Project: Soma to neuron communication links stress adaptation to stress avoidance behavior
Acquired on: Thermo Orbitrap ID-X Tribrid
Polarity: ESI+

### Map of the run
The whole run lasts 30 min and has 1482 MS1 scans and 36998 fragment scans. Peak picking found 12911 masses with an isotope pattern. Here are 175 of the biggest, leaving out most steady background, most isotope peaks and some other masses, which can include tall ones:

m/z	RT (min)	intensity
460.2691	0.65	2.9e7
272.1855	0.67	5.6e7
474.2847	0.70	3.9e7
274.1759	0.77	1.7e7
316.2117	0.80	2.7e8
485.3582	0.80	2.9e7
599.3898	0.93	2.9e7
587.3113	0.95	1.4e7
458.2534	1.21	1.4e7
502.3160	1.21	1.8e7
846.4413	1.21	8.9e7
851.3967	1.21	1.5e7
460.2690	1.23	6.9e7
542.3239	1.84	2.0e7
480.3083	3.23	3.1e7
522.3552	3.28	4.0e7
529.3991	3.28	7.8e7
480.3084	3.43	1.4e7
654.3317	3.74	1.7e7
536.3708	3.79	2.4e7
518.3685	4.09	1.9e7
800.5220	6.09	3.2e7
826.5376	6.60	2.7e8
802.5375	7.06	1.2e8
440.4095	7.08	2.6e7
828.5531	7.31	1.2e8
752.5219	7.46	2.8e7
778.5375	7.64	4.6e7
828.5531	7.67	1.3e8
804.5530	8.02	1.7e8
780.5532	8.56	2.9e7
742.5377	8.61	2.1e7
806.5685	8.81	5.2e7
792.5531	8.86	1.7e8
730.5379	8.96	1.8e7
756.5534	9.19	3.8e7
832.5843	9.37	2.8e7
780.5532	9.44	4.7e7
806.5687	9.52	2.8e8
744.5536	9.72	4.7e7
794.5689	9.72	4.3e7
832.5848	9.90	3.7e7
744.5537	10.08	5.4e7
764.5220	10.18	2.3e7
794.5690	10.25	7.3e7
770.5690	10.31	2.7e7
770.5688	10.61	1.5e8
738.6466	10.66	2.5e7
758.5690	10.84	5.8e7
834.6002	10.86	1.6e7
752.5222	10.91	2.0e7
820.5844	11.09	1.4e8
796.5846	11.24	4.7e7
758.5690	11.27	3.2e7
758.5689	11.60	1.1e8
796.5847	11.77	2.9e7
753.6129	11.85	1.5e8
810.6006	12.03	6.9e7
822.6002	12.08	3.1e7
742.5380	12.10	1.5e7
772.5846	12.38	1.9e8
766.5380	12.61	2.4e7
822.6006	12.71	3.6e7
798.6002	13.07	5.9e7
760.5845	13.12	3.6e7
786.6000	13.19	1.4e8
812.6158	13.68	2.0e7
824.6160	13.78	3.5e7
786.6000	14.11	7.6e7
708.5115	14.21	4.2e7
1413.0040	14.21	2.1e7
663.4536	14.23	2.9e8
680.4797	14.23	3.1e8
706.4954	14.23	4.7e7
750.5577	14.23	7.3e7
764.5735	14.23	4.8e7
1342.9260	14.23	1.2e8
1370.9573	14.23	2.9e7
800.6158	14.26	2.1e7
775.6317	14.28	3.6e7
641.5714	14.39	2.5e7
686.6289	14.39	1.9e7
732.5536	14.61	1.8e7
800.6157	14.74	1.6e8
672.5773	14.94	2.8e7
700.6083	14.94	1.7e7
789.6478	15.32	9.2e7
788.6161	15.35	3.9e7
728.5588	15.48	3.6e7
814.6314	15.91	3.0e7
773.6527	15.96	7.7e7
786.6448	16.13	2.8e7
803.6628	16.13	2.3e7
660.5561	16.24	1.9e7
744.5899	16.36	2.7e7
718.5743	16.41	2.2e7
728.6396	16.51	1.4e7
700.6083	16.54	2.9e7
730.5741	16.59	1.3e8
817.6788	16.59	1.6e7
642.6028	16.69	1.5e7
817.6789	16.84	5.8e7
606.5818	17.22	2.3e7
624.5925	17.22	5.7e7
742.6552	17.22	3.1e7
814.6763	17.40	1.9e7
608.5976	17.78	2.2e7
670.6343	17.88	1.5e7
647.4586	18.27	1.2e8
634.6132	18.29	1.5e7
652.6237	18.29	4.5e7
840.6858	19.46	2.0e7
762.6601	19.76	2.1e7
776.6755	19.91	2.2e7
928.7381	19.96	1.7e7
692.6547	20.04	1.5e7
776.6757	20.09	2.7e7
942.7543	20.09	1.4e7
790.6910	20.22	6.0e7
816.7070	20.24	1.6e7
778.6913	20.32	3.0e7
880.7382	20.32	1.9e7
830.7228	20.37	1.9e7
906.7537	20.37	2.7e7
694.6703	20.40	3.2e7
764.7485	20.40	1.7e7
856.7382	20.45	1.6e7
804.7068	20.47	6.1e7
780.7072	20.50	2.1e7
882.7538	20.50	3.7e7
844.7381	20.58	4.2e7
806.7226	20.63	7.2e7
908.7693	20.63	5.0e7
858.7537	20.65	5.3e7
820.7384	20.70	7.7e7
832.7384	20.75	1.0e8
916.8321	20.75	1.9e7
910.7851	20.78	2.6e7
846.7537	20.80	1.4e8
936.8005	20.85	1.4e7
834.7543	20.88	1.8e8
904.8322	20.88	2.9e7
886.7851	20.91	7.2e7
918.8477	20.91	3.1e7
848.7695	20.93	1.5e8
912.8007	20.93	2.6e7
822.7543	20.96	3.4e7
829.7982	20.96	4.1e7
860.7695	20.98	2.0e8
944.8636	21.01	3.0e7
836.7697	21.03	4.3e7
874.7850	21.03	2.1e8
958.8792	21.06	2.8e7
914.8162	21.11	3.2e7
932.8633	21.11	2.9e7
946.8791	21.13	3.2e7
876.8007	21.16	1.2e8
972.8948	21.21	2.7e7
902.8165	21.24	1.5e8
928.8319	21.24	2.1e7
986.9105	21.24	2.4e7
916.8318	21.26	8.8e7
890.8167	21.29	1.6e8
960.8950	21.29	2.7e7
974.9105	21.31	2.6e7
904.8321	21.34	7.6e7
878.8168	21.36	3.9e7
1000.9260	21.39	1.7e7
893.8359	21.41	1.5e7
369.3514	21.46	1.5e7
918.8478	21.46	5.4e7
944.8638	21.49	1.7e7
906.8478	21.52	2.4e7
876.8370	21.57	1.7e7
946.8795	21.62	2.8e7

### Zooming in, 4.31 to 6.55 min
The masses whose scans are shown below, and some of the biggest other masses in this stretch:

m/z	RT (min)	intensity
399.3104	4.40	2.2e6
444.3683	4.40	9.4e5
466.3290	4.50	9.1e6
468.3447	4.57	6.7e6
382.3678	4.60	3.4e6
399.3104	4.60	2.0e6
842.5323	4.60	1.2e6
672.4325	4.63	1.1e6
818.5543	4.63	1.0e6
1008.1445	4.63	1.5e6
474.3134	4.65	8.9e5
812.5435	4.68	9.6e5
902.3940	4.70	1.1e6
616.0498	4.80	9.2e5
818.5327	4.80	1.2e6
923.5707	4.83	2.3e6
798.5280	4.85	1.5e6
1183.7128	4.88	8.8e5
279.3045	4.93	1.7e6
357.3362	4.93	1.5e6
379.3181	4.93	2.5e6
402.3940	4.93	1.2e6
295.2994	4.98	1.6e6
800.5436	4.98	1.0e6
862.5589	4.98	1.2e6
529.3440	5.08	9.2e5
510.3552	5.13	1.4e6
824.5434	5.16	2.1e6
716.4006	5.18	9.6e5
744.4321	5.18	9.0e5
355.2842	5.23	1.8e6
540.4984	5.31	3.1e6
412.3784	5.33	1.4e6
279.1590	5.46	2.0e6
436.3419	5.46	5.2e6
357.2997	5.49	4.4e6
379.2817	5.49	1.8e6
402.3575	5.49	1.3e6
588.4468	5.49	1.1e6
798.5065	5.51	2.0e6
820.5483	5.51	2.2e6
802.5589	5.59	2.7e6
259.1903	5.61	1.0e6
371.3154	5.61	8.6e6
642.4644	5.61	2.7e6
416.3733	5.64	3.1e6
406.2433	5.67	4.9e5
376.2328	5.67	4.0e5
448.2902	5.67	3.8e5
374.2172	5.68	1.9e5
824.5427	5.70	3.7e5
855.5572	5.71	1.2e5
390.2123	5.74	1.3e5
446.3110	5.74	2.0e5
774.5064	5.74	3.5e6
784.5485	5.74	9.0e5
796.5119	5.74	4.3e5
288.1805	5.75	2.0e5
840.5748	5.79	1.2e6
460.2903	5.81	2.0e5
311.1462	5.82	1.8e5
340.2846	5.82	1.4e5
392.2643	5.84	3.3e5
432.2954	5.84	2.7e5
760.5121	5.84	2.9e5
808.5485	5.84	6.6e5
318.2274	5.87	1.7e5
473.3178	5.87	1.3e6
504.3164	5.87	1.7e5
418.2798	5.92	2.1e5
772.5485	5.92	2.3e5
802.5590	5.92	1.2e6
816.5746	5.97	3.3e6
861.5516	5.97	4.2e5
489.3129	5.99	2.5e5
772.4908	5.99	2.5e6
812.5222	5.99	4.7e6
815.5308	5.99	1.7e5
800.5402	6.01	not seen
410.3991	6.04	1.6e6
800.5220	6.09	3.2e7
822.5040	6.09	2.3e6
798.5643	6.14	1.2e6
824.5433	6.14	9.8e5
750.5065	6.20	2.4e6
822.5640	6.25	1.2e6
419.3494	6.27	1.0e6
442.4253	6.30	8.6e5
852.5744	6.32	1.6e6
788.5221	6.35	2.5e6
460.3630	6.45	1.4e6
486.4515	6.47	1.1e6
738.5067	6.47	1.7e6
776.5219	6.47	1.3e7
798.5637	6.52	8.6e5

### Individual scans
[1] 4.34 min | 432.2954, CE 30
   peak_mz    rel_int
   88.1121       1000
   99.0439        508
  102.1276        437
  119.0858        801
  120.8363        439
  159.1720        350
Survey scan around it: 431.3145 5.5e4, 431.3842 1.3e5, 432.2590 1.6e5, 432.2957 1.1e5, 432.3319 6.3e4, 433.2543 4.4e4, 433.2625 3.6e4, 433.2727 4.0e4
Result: Ion formula probably C22H42NO7+. A better scan would help confirm this. Confidence 0.71. The spectrum may be mixed.
Assigned peaks:
88.1121 = C5H14N+
99.0439 = C5H7O2+
102.1276 = C6H16N+
119.0858 = C9H11+

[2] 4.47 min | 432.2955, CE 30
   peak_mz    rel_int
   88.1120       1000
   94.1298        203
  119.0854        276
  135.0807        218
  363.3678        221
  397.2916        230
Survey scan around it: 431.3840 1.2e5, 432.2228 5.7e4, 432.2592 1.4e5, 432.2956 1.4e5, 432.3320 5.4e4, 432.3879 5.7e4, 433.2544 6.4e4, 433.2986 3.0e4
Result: Ion formula probably C22H42NO7+. A better scan would help confirm this. Confidence 0.84. The spectrum may be mixed.
Assigned peaks:
88.1120 = C5H14N+
119.0854 = C9H11+
135.0807 = C9H11O+

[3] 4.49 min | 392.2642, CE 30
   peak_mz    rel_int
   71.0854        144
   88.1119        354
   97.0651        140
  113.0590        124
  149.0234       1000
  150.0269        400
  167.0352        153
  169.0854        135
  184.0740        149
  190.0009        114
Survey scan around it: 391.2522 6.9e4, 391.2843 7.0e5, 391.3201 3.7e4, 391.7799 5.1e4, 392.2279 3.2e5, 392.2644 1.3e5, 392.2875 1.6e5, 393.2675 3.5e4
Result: Ion formula probably C19H38NO7+. Another ion of the same compound would help confirm this. Confidence 0.74. The spectrum may be mixed.
Assigned peaks:
71.0854 = C5H11+
88.1119 = C5H14N+
97.0651 = C6H9O+
113.0590 = C6H9O2+
149.0234 = C8H5O3+
169.0854 = C9H13O3+

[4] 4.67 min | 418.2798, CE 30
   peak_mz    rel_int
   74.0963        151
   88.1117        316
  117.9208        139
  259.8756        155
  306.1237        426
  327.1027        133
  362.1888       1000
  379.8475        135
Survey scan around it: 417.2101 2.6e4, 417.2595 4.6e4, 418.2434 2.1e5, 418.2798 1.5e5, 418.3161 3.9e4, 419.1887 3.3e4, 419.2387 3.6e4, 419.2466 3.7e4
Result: Ion formula probably C21H40NO7+. A better scan would help confirm this. Some main peaks are unassigned, so the spectrum may be mixed. The spectrum may be mixed.

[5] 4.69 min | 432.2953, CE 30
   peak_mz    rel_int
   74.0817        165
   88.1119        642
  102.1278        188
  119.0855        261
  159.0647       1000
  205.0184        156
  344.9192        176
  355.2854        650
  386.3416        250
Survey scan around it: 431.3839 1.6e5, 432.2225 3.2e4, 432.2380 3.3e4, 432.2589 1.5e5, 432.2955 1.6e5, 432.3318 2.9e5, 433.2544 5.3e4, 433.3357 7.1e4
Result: Ion formula probably C22H42NO7+. A better scan would help confirm this. Confidence 0.84. The spectrum may be mixed.
Assigned peaks:
88.1119 = C5H14N+
102.1278 = C6H16N+
119.0855 = C9H11+
159.0647 = C7H11O4+

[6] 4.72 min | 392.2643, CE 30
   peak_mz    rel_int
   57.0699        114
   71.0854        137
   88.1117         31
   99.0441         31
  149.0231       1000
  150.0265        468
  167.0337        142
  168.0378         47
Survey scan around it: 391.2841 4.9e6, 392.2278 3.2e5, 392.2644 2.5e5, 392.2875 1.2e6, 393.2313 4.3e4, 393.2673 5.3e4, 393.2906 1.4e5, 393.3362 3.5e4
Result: Ion formula probably C19H38NO7+. Another ion of the same compound would help confirm this. Confidence 0.75. The spectrum may be mixed.
Assigned peaks:
57.0699 = C4H9+
71.0854 = C5H11+
149.0231 = C8H5O3+
167.0337 = C8H7O4+

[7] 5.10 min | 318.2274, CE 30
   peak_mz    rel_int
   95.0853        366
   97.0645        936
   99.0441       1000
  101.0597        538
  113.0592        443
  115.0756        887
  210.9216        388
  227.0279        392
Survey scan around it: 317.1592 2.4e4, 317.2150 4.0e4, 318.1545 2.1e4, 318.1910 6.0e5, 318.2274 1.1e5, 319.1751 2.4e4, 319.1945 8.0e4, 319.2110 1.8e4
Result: Ion formula probably C16H32NO5+. Confidence 0.83. The spectrum may be mixed.
Assigned peaks:
95.0853 = C7H11+
97.0645 = C6H9O+
99.0441 = C5H7O2+
101.0597 = C5H9O2+
113.0592 = C6H9O2+
115.0756 = C6H11O2+

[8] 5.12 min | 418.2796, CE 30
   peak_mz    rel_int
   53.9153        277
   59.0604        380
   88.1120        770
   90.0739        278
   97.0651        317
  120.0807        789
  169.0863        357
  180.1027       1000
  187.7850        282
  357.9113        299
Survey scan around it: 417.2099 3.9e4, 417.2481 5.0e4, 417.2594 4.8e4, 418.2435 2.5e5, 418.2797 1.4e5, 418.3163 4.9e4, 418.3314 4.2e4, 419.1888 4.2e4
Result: The ion is C21H40NO7+. A better scan would help confirm this. The spectrum may be mixed.

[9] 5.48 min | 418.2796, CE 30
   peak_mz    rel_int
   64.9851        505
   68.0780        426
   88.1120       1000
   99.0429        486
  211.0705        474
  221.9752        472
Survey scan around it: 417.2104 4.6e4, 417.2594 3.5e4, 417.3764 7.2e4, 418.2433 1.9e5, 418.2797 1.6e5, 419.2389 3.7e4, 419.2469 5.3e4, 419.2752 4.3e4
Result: Ion formula probably C21H40NO7+. A better scan would help confirm this. The spectrum may be mixed.

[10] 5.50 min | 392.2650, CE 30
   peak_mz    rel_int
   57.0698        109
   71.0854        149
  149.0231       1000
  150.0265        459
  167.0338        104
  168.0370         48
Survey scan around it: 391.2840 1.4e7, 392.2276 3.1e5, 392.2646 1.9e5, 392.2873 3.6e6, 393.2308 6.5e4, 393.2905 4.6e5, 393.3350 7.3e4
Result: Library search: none. No formula scored well. By mass alone: 71.0854 C5H11+, 57.0698 C4H9+. The spectrum may be mixed.

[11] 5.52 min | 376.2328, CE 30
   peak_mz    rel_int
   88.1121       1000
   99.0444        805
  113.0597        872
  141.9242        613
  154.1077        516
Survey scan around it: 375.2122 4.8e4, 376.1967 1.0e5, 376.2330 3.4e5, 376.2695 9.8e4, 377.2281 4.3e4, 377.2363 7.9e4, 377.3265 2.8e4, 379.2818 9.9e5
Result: Ion formula probably C18H34NO7+. A better scan would help confirm this. Confidence 0.87.
Assigned peaks:
88.1121 = C5H14N+
99.0444 = C5H7O2+
113.0597 = C6H9O2+

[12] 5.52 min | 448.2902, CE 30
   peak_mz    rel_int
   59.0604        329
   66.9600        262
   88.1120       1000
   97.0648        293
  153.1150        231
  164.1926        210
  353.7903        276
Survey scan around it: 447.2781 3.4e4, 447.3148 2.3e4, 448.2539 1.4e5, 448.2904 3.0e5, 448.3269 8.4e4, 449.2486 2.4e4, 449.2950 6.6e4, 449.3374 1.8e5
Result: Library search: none. No formula scored well. By mass alone: 97.0648 C6H9O+, 88.1120 C5H14N+, 59.0604 C2H7N2+.

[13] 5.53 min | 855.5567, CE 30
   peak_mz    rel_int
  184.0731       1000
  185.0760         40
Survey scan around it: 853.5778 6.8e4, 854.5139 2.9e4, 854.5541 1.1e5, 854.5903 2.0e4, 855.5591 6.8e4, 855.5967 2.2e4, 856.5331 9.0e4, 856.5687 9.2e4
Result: Tentatively PC(18:4(6Z,9Z,12Z,15Z)/PGF1alpha), CCC=CCC=CCC=CCC=CCCCCC(=O)OCC(COP(=O)([O-])OCC[N+](C)(C)C)OC(=O)CCCCCCC1C(O)CC(O)C1C=CC(O)CCCCC or a related isomer (C46H80NO11P, [M+H]+). The selected precursor is its M+1 isotope peak. Confidence 0.50.

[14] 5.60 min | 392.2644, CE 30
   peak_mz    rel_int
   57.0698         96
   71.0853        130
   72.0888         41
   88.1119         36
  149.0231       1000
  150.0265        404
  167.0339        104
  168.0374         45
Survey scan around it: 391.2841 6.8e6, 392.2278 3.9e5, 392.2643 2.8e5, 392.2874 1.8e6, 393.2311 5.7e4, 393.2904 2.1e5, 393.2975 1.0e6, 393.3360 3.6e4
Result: Ion formula probably C19H38NO7+. Another ion of the same compound would help confirm this. Confidence 0.84. The spectrum may be mixed.
Assigned peaks:
57.0698 = C4H9+
71.0853 = C5H11+
149.0231 = C8H5O3+
167.0339 = C8H7O4+

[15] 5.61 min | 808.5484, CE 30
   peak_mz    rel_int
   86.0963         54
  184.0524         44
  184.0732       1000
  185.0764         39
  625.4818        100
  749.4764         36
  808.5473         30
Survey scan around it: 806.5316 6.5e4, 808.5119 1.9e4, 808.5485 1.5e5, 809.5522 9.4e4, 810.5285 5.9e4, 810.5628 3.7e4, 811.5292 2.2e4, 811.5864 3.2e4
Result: Ion formula probably C45H79NO9P+.
Assigned peaks:
86.0963 = C5H12N+
184.0732 = C5H15NO4P+
625.4818 = C40H65O5+
808.5473 = C45H79NO9P+ (precursor)

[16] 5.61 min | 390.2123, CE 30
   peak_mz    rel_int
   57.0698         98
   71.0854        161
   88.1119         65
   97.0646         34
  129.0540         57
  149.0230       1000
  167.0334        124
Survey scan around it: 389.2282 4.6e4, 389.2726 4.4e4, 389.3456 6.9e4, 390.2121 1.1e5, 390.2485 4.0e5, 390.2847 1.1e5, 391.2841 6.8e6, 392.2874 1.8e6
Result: Ion formula probably C18H32NO8+. The call may need more than this one scan. Confidence 0.67. The spectrum may be mixed.
Assigned peaks:
57.0698 = C4H9+
71.0854 = C5H11+
129.0540 = C6H9O3+
149.0230 = C8H5O3+
167.0334 = C8H7O4+

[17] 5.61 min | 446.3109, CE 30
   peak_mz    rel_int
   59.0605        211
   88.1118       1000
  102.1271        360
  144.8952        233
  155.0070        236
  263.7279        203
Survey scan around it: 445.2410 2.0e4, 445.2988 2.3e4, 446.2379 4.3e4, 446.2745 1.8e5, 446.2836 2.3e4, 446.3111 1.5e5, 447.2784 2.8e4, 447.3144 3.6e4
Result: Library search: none. No formula scored well. By mass alone: 102.1271 C6H16N+, 88.1118 C5H14N+, 59.0605 C2H7N2+. The spectrum may be mixed.

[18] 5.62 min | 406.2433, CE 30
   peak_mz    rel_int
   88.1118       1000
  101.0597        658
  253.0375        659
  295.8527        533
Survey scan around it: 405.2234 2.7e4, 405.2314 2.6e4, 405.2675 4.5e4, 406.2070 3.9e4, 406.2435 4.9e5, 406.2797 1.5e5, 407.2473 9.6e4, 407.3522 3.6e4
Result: Ion formula probably C19H36NO8+. Confidence 0.54.
Assigned peaks:
88.1118 = C5H14N+
101.0597 = C5H9O2+

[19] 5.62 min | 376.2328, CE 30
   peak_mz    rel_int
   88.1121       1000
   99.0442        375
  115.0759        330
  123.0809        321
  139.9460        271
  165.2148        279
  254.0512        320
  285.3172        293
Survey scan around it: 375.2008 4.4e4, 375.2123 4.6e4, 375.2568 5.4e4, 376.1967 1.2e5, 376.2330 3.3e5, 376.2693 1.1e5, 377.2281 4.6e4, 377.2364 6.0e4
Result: The ion is C18H34NO7+. A better scan would help confirm this. Confidence 0.92.
Assigned peaks:
88.1121 = C5H14N+
99.0442 = C5H7O2+
115.0759 = C6H11O2+
123.0809 = C8H11O+

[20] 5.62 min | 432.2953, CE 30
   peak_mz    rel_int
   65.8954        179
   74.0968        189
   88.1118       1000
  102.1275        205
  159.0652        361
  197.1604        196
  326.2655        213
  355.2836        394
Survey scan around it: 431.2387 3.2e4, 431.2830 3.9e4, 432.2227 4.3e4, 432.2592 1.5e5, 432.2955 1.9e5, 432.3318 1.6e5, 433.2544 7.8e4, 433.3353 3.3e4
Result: Ion formula probably C22H42NO7+. Confidence 0.72. The spectrum may be mixed.
Ranked candidates for C22H38O7 [M+NH4]+:
Ascorbyl palmitate, CCCCCCCCCCCCCCCC(=O)OCC(O)C1OC(=O)C(O)=C1O, p=0.14
none of these, p=0.86
Assigned peaks:
74.0968 = C4H12N+
88.1118 = C5H14N+
102.1275 = C6H16N+
159.0652 = C7H11O4+
355.2836 = C21H39O4+

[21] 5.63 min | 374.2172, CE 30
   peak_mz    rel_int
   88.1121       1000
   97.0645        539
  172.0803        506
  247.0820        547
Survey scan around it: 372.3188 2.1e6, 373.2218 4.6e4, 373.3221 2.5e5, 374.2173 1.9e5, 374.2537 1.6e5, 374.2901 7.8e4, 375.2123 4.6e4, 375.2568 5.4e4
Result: Ion formula probably C18H32NO7+. A better scan would help confirm this. Confidence 0.83. The spectrum may be mixed.
Assigned peaks:
88.1121 = C5H14N+
97.0645 = C6H9O+

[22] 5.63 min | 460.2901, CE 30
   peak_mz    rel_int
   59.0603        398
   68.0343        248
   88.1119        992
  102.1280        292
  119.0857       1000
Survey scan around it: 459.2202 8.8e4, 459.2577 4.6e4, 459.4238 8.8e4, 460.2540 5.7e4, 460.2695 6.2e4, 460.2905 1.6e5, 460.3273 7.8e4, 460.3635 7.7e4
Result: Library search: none. No formula scored well. By mass alone: 119.0857 C9H11+, 102.1280 C6H16N+, 88.1119 C5H14N+, 59.0603 C2H7N2+. The spectrum may be mixed.

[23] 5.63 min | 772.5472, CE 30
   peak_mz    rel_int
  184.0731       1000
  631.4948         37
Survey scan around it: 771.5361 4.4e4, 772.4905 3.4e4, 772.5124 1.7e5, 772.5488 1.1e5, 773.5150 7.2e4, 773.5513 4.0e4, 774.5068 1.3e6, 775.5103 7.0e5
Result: Likely the lipid PC 34:3;O (C42H78NO9P, [M+H]+). Confidence 0.75. The spectrum may be mixed.
Assigned peaks:
184.0731 = C5H15NO4P+

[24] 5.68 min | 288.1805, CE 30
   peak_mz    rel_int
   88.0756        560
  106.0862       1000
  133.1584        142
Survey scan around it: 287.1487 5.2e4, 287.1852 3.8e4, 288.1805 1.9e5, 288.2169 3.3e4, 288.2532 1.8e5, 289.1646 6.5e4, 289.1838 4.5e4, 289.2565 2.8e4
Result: The ion is C14H26NO5+. Confidence 0.93.
Assigned peaks:
88.0756 = C4H10NO+
106.0862 = C4H12NO2+

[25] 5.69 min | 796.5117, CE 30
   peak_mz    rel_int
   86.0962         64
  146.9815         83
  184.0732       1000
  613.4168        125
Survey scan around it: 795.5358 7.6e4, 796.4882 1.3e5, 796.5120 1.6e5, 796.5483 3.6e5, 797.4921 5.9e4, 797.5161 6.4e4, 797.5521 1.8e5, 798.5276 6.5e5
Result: Ion C43H75NO10P+, likely [M+H]+ of C43H74NO10P; structure open. Confidence 0.95. Class: Glycerophospholipids.
Assigned peaks:
86.0962 = C5H12N+
184.0732 = C5H15NO4P+

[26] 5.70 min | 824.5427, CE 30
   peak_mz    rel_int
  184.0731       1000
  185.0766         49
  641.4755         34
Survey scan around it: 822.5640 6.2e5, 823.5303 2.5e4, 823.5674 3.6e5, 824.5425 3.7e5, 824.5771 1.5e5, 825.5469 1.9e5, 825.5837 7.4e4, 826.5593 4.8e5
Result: The ion is C45H79NO10P+. Confidence 1.00. Class: Glycerophospholipids.
Assigned peaks:
184.0731 = C5H15NO4P+

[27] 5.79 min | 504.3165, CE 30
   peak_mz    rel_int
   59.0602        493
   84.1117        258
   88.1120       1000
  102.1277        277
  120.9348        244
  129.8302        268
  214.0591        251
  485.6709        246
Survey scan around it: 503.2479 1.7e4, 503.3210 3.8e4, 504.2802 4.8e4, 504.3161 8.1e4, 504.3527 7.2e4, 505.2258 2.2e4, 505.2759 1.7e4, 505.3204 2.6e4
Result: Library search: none. No formula scored well. By mass alone: 102.1277 C6H16N+, 88.1120 C5H14N+, 59.0602 C2H7N2+. The spectrum may be mixed.

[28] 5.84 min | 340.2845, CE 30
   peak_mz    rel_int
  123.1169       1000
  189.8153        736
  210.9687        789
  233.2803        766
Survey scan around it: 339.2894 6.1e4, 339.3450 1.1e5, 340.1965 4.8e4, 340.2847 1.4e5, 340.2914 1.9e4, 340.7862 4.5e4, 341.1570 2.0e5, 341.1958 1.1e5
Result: The ion is C20H38NO3+. Some main peaks are unassigned, so the spectrum may be mixed.

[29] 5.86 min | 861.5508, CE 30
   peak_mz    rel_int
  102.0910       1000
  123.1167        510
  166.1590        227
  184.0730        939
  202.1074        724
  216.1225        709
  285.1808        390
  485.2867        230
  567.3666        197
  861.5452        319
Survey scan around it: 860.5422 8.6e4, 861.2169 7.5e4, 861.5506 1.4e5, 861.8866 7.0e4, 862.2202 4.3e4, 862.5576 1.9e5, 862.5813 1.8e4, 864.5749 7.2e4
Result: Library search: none. No formula scored well. By mass alone: 166.1590 C11H20N+, 123.1167 C9H15+, 102.0910 C5H12NO+. The spectrum may be mixed.

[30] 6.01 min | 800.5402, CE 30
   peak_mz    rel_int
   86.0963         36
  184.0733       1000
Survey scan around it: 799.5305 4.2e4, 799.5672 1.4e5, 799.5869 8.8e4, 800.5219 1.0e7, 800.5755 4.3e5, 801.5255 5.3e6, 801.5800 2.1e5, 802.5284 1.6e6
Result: Ion C43H79NO10P+, likely [M+H]+ of C43H78NO10P; structure open. Confidence 0.78. Class: Glycerophospholipids.
Assigned peaks:
184.0733 = C5H15NO4P+

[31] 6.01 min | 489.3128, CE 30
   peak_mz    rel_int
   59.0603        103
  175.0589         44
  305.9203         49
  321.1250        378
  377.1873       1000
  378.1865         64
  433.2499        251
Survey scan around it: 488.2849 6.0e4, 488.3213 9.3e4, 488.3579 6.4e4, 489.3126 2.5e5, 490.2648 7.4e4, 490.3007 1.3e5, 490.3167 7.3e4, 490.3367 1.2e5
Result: Ion C29H46O4P+, likely [M+H]+ of C29H45O4P; structure open. Confidence 0.91.
Ranked candidates for C29H45O4P [M+H]+:
bis(2,4-ditert-butylphenyl) methyl phosphate, COP(=O)(Oc1ccc(C(C)(C)C)cc1C(C)(C)C)Oc1ccc(C(C)(C)C)cc1C(C)(C)C, p=0.37
none of these, p=0.63
Assigned peaks:
321.1250 = C17H22O4P+
377.1873 = C21H30O4P+
433.2499 = C25H38O4P+

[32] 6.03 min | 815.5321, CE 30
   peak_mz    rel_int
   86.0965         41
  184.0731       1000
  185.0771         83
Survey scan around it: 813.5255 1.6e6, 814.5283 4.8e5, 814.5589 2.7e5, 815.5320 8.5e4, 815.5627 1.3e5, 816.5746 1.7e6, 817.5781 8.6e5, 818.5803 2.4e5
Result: Ion formula probably C46H76N2O8P+. Another ion of the same compound would help confirm this. Confidence 0.67. The spectrum may be mixed.
Assigned peaks:
86.0965 = C5H12N+
184.0731 = C5H15NO4P+

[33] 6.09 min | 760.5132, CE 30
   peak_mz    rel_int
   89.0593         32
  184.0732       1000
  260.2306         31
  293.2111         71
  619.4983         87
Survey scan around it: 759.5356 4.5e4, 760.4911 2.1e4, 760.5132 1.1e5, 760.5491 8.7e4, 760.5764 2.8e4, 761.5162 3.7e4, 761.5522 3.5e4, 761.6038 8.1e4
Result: The ion is C40H75NO10P+. Confidence 0.97. Class: Glycerophospholipids.
Assigned peaks:
184.0732 = C5H15NO4P+
293.2111 = C18H29O3+

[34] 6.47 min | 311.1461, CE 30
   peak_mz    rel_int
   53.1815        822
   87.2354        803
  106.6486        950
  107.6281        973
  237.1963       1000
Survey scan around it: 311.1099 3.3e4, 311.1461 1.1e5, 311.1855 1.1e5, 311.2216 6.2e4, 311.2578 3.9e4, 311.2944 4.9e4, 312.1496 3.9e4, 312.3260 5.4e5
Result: Ion formula probably C14H24NaO6+. Another ion of the same compound would help confirm this. Some main peaks are unassigned, so the spectrum may be mixed. The spectrum may be mixed.

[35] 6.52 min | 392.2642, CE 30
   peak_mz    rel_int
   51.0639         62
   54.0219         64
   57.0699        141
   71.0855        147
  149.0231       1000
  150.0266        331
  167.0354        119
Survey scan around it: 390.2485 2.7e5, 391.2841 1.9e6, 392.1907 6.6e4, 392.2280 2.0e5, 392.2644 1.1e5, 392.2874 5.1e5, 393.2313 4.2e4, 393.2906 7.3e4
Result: Ion formula probably C19H38NO7+. Another ion of the same compound would help confirm this. Confidence 0.69. The spectrum may be mixed.
Assigned peaks:
57.0699 = C4H9+
71.0855 = C5H11+
149.0231 = C8H5O3+

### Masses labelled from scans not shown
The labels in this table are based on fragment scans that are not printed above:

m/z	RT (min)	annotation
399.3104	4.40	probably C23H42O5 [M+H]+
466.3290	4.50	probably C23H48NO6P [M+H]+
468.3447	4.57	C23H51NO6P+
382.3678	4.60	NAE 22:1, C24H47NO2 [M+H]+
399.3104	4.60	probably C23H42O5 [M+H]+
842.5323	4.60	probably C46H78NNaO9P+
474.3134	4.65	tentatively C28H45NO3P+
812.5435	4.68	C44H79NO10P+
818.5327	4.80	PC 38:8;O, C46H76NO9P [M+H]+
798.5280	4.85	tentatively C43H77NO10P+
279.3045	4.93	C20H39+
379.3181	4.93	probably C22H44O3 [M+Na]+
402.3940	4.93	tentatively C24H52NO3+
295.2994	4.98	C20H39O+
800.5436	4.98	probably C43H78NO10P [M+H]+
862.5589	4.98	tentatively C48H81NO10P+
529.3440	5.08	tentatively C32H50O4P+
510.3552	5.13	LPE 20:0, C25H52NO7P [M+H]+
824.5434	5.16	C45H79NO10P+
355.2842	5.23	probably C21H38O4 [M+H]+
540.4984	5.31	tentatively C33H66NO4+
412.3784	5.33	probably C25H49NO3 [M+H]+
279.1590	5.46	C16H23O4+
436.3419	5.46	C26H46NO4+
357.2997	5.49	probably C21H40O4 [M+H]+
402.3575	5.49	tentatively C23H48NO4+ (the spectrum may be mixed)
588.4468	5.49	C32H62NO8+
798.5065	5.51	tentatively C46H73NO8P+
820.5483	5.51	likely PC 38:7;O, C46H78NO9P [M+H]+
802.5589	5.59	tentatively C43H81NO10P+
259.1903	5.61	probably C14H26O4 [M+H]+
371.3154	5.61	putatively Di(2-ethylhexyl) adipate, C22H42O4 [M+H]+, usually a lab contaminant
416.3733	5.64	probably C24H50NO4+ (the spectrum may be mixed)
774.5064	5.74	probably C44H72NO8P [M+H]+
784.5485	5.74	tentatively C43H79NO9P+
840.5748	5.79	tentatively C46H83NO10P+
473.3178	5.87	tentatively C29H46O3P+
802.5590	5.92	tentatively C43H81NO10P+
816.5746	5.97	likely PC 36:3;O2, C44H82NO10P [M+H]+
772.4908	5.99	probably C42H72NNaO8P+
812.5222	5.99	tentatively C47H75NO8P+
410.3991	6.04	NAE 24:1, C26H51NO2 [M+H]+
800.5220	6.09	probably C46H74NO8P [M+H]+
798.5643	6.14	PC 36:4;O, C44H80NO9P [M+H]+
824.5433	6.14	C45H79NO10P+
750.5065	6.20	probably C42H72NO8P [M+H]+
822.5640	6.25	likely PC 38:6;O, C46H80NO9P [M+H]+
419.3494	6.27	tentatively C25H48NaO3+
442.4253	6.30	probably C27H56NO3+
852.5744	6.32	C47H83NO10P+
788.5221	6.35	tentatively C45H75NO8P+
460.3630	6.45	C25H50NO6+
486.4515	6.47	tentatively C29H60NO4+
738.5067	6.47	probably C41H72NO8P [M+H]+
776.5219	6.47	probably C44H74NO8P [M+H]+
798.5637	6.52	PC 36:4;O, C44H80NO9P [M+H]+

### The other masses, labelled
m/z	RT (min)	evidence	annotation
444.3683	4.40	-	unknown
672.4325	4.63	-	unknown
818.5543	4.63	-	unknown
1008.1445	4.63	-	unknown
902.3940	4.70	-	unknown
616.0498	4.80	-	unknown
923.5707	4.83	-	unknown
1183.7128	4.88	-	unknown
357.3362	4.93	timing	probably [M+H]+ of the molecule that gives 379.3181 (C22H44O3)
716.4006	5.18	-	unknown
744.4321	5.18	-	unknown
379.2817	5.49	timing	probably [M+Na]+ of the molecule that gives 357.2997 (C21H40O4)
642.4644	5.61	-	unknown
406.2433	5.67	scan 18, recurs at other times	tentatively C19H36NO8+ (perhaps background, or a peak's tail)
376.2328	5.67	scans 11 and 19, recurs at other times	tentatively C18H34NO7+ (perhaps background, or a peak's tail)
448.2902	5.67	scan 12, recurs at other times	unknown (perhaps background, or a peak's tail)
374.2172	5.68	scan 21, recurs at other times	tentatively C18H32NO7+ (the spectrum may be mixed) (perhaps background, or a peak's tail)
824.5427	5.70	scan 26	C45H79NO10P+
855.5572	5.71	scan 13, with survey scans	probably an isotope peak of 854.5536
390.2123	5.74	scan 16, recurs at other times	tentatively C18H32NO8+ (the spectrum may be mixed) (perhaps background, or a peak's tail)
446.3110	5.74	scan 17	unknown
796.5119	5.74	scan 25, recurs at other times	probably C43H74NO10P [M+H]+ (perhaps background, or a peak's tail)
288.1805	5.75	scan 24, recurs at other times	C14H26NO5+ (perhaps background, or a peak's tail)
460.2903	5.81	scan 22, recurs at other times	unknown (perhaps background, or a peak's tail)
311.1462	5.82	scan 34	tentatively C14H24NaO6+ (the spectrum may be mixed)
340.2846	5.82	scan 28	probably C20H38NO3+ (the spectrum may be mixed)
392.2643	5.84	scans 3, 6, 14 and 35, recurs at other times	tentatively C19H38NO7+ (the spectrum may be mixed) (perhaps background, or a peak's tail)
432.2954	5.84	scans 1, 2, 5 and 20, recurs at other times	tentatively C22H42NO7+ (the spectrum may be mixed) (perhaps background, or a peak's tail)
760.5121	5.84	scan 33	C40H75NO10P+
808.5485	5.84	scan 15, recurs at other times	tentatively C45H79NO9P+ (perhaps background, or a peak's tail)
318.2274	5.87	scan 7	tentatively C16H32NO5+ (the spectrum may be mixed)
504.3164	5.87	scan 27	unknown
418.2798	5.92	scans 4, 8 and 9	tentatively C21H40NO7+ (the spectrum may be mixed)
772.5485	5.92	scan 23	likely PC 34:3;O, C42H78NO9P [M+H]+ (the spectrum may be mixed)
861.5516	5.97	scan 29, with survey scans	probably an isotope peak of 861.2173
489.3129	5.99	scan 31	probably C29H45O4P [M+H]+
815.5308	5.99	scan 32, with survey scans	probably an isotope peak of 812.5222, and not the ion that its scan alone suggests
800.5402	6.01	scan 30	probably C43H78NO10P [M+H]+ (not in the survey scan, so doubtful)
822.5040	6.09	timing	probably [M+Na]+ of the molecule that gives 800.5220 (C46H74NO8P)

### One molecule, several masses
- At 4.93 min, 2 masses probably come from one molecule, C22H44O3: 379.3181 [M+Na]+ and 357.3362 [M+H]+.
- At 5.49 min, 2 masses probably come from one molecule, C21H40O4: 357.2997 [M+H]+ and 379.2817 [M+Na]+.
- At 6.09 min, 2 masses probably come from one molecule, C46H74NO8P: 800.5220 [M+H]+ and 822.5040 [M+Na]+.